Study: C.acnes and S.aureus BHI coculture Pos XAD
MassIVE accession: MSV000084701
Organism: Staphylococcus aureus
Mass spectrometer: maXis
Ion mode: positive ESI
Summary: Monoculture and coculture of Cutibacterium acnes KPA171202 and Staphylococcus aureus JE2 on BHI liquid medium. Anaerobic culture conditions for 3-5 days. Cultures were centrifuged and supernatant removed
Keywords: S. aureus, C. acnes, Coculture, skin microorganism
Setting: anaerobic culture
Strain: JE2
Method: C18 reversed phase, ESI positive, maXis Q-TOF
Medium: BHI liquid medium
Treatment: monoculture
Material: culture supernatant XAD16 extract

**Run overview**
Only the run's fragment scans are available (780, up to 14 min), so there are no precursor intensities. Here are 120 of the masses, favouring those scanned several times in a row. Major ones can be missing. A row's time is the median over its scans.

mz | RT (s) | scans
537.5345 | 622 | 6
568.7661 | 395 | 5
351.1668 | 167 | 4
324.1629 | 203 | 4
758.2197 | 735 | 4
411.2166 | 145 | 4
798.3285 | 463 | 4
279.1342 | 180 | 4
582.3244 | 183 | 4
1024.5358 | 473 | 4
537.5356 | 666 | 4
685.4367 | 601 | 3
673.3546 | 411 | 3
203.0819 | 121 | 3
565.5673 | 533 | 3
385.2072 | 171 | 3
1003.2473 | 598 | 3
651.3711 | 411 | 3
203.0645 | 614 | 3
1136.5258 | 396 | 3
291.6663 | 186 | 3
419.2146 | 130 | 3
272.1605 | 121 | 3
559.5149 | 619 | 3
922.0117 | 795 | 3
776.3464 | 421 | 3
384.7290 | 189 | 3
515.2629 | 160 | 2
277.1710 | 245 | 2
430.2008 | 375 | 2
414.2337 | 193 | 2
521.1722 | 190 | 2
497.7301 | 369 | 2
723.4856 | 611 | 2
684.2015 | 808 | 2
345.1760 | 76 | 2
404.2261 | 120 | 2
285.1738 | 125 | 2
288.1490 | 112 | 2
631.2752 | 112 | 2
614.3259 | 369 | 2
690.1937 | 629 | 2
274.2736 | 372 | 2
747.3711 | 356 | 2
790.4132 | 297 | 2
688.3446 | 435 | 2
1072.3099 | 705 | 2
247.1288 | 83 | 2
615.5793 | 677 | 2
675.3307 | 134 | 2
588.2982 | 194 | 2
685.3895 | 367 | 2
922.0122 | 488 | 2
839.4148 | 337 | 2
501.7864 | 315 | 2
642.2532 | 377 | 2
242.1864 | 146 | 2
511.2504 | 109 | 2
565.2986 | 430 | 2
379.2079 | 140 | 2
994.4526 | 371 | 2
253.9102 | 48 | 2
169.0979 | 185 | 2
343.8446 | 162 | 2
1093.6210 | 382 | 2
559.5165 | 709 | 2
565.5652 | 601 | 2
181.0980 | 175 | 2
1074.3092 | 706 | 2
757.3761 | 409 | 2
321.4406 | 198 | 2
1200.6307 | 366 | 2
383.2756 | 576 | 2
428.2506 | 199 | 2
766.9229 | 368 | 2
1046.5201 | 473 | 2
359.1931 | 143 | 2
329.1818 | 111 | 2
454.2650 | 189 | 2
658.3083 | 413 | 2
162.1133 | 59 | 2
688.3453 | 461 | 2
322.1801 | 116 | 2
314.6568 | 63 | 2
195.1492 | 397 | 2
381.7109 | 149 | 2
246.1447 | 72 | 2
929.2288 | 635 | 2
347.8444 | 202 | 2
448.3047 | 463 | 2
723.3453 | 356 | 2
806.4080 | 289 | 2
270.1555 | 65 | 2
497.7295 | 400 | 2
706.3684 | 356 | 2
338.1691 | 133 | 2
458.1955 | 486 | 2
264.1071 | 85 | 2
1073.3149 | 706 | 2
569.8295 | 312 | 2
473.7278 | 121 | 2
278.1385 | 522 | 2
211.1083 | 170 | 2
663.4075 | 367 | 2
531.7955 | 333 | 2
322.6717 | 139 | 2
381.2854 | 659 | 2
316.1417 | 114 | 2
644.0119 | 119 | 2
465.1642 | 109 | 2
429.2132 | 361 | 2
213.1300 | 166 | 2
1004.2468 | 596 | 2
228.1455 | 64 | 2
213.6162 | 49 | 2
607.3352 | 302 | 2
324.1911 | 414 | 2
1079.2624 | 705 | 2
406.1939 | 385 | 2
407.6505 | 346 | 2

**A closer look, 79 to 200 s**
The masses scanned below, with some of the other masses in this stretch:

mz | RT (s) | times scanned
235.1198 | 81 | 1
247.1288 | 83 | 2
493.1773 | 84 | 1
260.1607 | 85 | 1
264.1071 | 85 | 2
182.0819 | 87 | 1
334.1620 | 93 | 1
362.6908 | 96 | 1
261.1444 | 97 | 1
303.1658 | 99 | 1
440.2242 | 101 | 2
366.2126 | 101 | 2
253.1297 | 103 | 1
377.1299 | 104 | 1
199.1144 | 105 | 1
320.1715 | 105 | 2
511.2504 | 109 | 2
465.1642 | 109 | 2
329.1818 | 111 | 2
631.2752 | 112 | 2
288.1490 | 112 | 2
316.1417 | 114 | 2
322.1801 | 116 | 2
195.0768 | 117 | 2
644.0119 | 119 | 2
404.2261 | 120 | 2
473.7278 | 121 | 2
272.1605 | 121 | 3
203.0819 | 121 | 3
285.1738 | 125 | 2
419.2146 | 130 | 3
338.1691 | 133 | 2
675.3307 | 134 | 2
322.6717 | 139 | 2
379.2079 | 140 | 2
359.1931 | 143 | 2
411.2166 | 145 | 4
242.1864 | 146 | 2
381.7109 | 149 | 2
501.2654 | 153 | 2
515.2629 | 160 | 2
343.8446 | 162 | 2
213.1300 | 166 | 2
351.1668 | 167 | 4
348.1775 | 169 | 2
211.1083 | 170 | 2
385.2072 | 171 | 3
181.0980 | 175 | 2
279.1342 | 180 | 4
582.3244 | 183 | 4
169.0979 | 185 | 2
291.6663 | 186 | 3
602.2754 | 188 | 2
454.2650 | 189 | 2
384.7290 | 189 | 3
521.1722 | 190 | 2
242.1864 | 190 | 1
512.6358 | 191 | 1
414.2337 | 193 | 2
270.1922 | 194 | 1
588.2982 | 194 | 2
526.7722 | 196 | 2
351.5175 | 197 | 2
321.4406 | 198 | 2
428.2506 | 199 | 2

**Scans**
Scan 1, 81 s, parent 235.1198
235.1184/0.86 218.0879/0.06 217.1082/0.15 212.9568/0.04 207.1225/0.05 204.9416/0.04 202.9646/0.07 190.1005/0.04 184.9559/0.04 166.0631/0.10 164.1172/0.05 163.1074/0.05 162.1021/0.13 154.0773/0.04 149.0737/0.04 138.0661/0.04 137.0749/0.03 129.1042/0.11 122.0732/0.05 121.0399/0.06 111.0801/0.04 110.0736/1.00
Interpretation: The ion is C11H15N4O2+. A better scan would help confirm this.

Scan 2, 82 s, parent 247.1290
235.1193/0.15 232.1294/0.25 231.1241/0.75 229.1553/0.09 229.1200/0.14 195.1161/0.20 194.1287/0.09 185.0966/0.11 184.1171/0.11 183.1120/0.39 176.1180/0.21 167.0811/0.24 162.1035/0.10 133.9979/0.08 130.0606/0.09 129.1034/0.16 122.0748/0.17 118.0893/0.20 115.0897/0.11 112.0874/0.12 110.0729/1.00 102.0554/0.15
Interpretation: Ion formula probably C10H19N2O5+. A better scan would help confirm this.

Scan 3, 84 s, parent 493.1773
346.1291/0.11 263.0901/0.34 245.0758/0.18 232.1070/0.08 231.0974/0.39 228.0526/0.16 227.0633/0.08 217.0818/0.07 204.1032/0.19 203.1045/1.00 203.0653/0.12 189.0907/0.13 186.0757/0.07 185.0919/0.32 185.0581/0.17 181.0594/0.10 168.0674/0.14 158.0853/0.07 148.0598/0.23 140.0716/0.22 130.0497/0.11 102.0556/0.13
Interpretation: Ion C18H29N4O12+, likely [M+H]+ of C18H28N4O12; structure open. Estimated probability 0.89.
Peak assignments: 263.0901 C14H15O5+; 245.0758 C9H13N2O6+; 232.1070 C12H14N3O2+; 231.0974 C9H15N2O5+; 228.0526 C12H8N2O3+•; 217.0818 C8H13N2O5+; 203.1045 C11H13N3O+•; 203.0653 C7H11N2O5+; 189.0907 C12H13O2+; 186.0757 C8H12NO4+; 185.0919 C8H13N2O3+; 181.0594 C8H9N2O3+; 168.0674 C11H8N2+•; 148.0598 C5H10NO4+; 130.0497 C5H8NO3+; 102.0556 C4H8NO2+
Candidates for C18H28N4O12 [M+H]+, with the chance of each: CC(O)C(N)C(=O)NC(CCC(=O)O)C(=O)NC(CC(=O)O)C(=O)NC(CCC(=O)O)C(=O)O (in silico) (12%); something else (88%)

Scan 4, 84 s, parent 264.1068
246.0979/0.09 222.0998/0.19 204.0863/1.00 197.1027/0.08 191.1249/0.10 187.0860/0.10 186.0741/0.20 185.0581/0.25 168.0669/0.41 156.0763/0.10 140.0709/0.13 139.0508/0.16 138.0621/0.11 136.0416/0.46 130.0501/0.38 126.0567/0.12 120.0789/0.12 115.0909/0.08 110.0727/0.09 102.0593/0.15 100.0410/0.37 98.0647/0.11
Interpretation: The ion is C10H18NO7+. A better scan would help confirm this.

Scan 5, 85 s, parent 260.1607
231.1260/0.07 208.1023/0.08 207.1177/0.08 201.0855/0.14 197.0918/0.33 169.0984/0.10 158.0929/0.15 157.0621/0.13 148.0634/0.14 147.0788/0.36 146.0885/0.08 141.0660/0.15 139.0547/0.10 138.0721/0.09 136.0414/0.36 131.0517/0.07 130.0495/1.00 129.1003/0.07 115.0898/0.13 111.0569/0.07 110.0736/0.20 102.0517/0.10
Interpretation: Ion formula probably C11H22N3O4+. A better scan would help confirm this. Estimated probability 0.72.
Peak assignments: 201.0855 C8H13N2O4+ loss of C3H9N; 197.0918 C9H13N2O3+; 148.0634 C8H8N2O+•; 147.0788 C8H9N3+•; 141.0660 C6H9N2O2+; 130.0495 C5H8NO3+

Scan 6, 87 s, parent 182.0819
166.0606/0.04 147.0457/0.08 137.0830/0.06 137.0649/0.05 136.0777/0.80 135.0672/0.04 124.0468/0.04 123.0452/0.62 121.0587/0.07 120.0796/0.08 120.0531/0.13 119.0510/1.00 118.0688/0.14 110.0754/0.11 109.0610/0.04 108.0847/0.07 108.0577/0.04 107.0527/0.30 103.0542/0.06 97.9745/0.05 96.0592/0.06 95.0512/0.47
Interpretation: Small ions: 120.0796 C8H10N+, 103.0542 C8H7+.

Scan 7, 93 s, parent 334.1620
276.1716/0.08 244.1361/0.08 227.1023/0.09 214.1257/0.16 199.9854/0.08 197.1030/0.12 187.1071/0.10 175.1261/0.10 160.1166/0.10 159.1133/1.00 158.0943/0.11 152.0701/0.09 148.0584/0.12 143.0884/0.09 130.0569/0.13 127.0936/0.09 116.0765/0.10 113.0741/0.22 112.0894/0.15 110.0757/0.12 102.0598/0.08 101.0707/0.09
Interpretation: Ion formula probably C13H24N3O7+. A better scan would help confirm this.

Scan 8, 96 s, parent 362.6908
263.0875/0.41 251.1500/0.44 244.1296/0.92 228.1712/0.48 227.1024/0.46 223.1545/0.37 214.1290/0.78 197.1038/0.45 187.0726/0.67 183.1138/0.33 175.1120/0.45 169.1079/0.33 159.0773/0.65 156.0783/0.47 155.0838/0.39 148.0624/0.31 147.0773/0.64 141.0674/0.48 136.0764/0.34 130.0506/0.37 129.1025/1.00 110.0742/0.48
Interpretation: Small ions: 129.1025 C6H13N2O+.

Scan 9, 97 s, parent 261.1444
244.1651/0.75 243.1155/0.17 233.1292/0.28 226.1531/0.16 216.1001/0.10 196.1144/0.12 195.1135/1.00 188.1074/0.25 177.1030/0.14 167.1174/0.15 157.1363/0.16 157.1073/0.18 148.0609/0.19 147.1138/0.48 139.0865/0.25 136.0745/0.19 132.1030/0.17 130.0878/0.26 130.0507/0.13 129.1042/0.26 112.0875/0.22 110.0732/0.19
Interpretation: Neutral losses: C5H7NO3 to 132.1030. Small ions: 139.0865 C7H11N2O+.

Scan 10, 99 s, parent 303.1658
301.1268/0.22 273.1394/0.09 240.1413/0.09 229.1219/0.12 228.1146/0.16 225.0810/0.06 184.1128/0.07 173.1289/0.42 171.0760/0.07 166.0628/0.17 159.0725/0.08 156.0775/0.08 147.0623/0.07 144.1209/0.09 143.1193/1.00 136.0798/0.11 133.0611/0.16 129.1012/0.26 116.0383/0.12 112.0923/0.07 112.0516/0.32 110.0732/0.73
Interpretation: Ion formula probably C12H23N4O5+. The call may need more than this one scan. Estimated probability 0.54.
Peak assignments: 173.1289 C8H17N2O2+; 171.0760 C7H11N2O3+; 166.0628 C9H10O3+•; 133.0611 C4H9N2O3+; 129.1012 C6H13N2O+

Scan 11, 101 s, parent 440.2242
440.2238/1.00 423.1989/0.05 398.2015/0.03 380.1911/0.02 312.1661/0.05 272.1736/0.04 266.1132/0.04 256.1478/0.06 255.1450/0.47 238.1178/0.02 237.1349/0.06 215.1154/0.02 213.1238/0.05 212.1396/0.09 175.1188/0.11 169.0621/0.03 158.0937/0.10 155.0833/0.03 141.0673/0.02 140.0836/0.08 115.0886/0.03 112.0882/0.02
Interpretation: Ion C18H30N7O6+, likely [M+H]+ of C18H29N7O6; structure open. Estimated probability 0.90.
Peak assignments: 440.2238 C18H30N7O6+ precursor; 423.1989 C18H27N6O6+ loss of NH3; 398.2015 C17H28N5O6+ loss of CH2N2; 380.1911 C17H26N5O5+ loss of CH4N2O; 312.1661 C13H22N5O4+; 266.1132 C12H16N3O4+; 255.1450 C11H19N4O3+; 238.1178 C11H16N3O3+; 213.1238 C10H17N2O3+; 212.1396 C10H18N3O2+; 175.1188 C6H15N4O2+
Candidates for C18H29N7O6 [M+H]+, with the chance of each: N=C(N)NCCCC(NC(=O)C1CCCN1C(=O)CNC(=O)C1CCC(=O)N1)C(=O)O (in silico) (16%); something else (84%)

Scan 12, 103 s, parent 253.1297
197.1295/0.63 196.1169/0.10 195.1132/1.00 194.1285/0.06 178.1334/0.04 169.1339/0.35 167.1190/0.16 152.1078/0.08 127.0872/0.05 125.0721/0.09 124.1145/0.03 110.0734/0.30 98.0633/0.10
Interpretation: Ion formula probably C11H17N4O3+. The call may need more than this one scan. Estimated probability 0.63.
Peak assignments: 195.1132 C10H15N2O2+ loss of CH2N2O; 194.1285 C10H16N3O+ loss of CHNO2; 178.1334 C10H16N3+ loss of CHNO3; 169.1339 C9H17N2O+ loss of C2N2O2; 127.0872 C6H11N2O+
Candidates for C11H16N4O3 [M+H]+, with the chance of each: Histidylproline, NC(Cc1c[nH]cn1)C(=O)N1CCCC1C(=O)O (9%); Pro-His, O=C(O)C(Cc1cnc[nH]1)NC(=O)C1CCCN1 (3%); something else (88%)

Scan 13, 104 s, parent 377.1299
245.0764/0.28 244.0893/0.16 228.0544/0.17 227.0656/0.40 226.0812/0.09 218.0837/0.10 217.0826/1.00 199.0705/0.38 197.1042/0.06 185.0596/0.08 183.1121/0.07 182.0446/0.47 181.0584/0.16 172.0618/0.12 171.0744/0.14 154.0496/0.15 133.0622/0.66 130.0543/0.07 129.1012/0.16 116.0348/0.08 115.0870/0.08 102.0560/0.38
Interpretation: [M+H]+ of C13H20N4O9; a weak lead is Asp-Glu-Asn, NC(=O)CC(NC(=O)C(CCC(=O)O)NC(=O)C(N)CC(=O)O)C(=O)O or something close to it. Estimated probability 0.63.
Peak assignments: 245.0764 C9H13N2O6+; 227.0656 C9H11N2O5+; 226.0812 C9H12N3O4+; 217.0826 C11H11N3O2+•; 199.0705 C8H11N2O4+; 183.1121 C9H15N2O2+; 182.0446 C8H8NO4+; 172.0618 C10H8N2O+•; 154.0496 C7H8NO3+; 133.0622 C7H7N3+•; 129.1012 C6H13N2O+; 116.0348 C4H6NO3+; 115.0870 C5H11N2O+

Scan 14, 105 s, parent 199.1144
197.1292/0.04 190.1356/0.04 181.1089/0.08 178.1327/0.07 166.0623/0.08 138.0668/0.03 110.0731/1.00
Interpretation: Tentative formulas, best first: C11H19OS+, score 0.11.

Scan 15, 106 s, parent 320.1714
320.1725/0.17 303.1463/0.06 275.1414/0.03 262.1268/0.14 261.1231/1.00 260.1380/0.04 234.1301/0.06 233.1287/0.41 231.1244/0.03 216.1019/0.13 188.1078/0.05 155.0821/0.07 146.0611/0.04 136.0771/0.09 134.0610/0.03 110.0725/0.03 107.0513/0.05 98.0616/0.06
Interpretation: [M+H]+ of C15H21N5O3; a weak lead is N=C(N)NCCCC1NC(=O)C(Cc2ccc(O)cc2)NC1=O or something close to it. A better scan would help confirm this. Estimated probability 0.64.
Peak assignments: 320.1725 C15H22N5O3+ precursor; 261.1231 C14H17N2O3+ loss of CH5N3; 260.1380 C14H18N3O2+ loss of CH4N2O; 233.1287 C13H17N2O2+ loss of C2H5N3O; 216.1019 C13H14NO2+

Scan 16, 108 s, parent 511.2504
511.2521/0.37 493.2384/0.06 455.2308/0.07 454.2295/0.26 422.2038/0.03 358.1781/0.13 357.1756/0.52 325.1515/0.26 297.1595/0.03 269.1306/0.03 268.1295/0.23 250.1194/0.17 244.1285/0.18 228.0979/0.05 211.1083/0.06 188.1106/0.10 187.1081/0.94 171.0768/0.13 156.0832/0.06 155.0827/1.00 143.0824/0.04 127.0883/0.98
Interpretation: The ion is C22H35N6O8+. Estimated probability 0.98.
Peak assignments: 511.2521 C22H35N6O8+ precursor; 493.2384 C22H33N6O7+ loss of H2O; 454.2295 C20H32N5O7+ loss of C2H3NO; 357.1756 C15H25N4O6+; 244.1285 C10H18N3O4+; 228.0979 C9H14N3O4+; 211.1083 C10H15N2O3+; 187.1081 C8H15N2O3+; 171.0768 C7H11N2O3+

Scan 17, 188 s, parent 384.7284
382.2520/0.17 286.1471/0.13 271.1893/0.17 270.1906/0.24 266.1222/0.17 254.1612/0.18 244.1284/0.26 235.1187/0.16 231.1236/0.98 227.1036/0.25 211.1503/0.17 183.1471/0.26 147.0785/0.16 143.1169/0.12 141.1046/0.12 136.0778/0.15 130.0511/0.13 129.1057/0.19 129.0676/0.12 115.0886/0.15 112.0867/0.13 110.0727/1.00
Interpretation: No annotation.

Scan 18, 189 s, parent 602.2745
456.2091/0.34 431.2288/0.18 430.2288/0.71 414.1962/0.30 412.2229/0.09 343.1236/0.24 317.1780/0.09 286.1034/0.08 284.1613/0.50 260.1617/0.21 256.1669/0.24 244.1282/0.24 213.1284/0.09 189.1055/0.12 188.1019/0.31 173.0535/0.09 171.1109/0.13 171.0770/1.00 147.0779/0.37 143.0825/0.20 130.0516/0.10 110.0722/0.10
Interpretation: Ion C24H40N7O11+, likely [M+H]+ of C24H39N7O11; structure open. Estimated probability 0.95. Class: Carboxylic acids and derivatives.
Peak assignments: 456.2091 C19H30N5O8+; 317.1780 C8H25N6O7+; 260.1617 C12H18N7+; 188.1019 C7H14N3O3+; 147.0779 C8H9N3+•; 130.0516 C8H6N2+•

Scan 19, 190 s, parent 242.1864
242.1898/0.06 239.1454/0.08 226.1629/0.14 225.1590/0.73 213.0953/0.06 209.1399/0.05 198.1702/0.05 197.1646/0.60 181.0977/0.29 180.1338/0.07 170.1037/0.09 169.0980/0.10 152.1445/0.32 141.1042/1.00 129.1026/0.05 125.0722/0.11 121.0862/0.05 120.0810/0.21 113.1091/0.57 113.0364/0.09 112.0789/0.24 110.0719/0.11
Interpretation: Neutral losses: NH3 to 225.1590, CH3NO to 197.1646. Small ions: 129.1026 C6H13N2O+, 120.0810 C8H10N+. Commonly read as 120.0810 (phenylalanine immonium), though other structures fit.

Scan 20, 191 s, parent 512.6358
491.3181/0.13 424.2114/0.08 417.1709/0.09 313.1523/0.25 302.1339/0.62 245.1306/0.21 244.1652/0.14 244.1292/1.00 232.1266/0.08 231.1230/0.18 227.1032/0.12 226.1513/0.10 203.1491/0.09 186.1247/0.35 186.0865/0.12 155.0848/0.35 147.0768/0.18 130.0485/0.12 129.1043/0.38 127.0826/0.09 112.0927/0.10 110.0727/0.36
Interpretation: Small ions: 155.0848 C12H11+.

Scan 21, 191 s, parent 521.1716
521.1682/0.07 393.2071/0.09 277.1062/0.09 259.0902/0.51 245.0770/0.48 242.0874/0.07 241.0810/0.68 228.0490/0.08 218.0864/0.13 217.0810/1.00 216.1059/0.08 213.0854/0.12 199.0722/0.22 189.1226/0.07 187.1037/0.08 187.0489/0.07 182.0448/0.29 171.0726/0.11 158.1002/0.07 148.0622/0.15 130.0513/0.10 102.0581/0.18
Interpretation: Ion C19H29N4O13+, likely [M+H]+ of C19H28N4O13; structure open. Estimated probability 0.82.
Peak assignments: 521.1682 C19H29N4O13+ precursor; 259.0902 C10H15N2O6+; 245.0770 C9H13N2O6+; 242.0874 C7H16NO8+; 241.0810 C10H13N2O5+; 228.0490 C9H10NO6+; 217.0810 C8H13N2O5+; 213.0854 C9H13N2O4+; 199.0722 C11H9N3O+•; 189.1226 C8H17N2O3+; 187.0489 C10H7N2O2+; 182.0448 C8H8NO4+; 148.0622 C8H8N2O+•
Candidates for C19H28N4O13 [M+H]+, with the chance of each: NC(CC(=O)O)C(=O)NC(CCC(=O)O)C(=O)NC(CCC(=O)O)C(=O)NC(CCC(=O)O)C(=O)O (in silico) (9%); NC(CC(=O)O)C(=O)NC(CCC(=O)O)C(=O)NC(CCC(=O)NC(CCC(=O)O)C(=O)O)C(=O)O (in silico) (3%); something else (88%)

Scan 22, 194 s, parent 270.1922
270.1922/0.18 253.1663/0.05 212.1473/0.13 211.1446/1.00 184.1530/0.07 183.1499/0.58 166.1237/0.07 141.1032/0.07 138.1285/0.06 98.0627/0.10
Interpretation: Ion C12H24N5O2+, likely [M+H]+ of C12H23N5O2; structure open. A better scan would help confirm this. Estimated probability 0.91.
Peak assignments: 270.1922 C12H24N5O2+ precursor; 253.1663 C12H21N4O2+ loss of NH3; 211.1446 C11H19N2O2+ loss of CH5N3
Candidates for C12H23N5O2 [M+H]+, with the chance of each: cyclo(L-Leu-Arg), CC(C)CC1NC(=O)C(CCCNC(=N)N)NC1=O (33%); CCC(C)C1NC(=O)C(CCCNC(=N)N)NC1=O (in silico) (7%); something else (60%)

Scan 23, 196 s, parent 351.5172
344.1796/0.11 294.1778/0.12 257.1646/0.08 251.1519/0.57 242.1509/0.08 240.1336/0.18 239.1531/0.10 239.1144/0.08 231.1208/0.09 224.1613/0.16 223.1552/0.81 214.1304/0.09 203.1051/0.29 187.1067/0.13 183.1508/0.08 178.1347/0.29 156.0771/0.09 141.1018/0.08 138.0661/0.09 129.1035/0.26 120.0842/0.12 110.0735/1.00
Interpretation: Not annotated.

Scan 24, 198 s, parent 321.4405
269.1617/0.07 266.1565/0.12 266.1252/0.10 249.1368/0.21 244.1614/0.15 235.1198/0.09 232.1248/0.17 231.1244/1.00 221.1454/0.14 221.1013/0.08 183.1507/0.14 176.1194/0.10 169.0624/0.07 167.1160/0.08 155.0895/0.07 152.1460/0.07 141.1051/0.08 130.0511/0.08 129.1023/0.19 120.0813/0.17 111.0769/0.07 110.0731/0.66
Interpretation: Small ions: 120.0813 C8H10N+. Commonly read as 120.0813 (phenylalanine immonium), though other structures fit.

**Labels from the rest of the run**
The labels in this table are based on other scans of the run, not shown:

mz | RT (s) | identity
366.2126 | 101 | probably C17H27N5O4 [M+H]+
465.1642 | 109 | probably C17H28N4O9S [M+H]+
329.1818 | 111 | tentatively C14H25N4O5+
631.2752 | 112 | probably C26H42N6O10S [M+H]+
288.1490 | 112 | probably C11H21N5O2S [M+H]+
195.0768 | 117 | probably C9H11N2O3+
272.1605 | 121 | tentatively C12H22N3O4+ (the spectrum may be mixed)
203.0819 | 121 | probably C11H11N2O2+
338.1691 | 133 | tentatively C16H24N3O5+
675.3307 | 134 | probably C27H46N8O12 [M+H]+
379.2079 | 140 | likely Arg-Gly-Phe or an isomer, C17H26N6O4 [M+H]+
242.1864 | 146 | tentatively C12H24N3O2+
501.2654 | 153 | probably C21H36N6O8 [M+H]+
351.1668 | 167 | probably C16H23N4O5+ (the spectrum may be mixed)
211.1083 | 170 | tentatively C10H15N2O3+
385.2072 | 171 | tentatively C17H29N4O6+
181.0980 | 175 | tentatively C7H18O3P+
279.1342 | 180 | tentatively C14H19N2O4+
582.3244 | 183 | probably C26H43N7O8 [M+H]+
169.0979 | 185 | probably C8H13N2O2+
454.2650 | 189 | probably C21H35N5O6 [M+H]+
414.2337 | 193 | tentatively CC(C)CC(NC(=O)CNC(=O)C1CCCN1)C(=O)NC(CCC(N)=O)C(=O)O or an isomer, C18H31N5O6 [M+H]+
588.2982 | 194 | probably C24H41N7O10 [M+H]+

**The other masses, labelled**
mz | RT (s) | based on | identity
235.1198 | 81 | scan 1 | probably C11H15N4O2+
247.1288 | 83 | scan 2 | tentatively C10H19N2O5+
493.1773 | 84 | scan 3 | probably C18H28N4O12 [M+H]+
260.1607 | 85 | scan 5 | tentatively C11H22N3O4+
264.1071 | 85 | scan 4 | probably C10H18NO7+
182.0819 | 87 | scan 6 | not assigned
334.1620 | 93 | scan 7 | tentatively C13H24N3O7+
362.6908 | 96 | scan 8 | not assigned
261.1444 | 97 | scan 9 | not assigned
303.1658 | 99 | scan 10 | tentatively C12H23N4O5+
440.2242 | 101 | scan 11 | probably C18H29N7O6 [M+H]+
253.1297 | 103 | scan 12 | tentatively C11H17N4O3+
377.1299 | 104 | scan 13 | tentatively Asp-Glu-Asn or an isomer, C13H20N4O9 [M+H]+
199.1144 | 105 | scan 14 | not assigned
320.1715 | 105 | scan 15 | tentatively N=C(N)NCCCC1NC(=O)C(Cc2ccc(O)cc2)NC1=O or an isomer, C15H21N5O3 [M+H]+
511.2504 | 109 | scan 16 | C22H35N6O8+
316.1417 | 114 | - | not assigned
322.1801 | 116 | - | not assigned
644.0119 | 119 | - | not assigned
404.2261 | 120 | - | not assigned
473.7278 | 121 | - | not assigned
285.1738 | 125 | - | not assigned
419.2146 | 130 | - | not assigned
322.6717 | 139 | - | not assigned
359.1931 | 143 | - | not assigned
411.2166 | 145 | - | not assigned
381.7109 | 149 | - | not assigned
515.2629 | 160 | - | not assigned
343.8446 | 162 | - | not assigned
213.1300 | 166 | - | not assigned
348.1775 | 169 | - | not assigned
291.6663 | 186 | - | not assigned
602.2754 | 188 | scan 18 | probably C24H39N7O11 [M+H]+
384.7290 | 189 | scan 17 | not assigned
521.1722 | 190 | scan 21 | probably C19H28N4O13 [M+H]+
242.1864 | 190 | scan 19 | not assigned
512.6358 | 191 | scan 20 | not assigned
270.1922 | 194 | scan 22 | probably C12H23N5O2 [M+H]+
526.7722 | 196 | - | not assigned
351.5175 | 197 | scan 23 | not assigned
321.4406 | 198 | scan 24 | not assigned
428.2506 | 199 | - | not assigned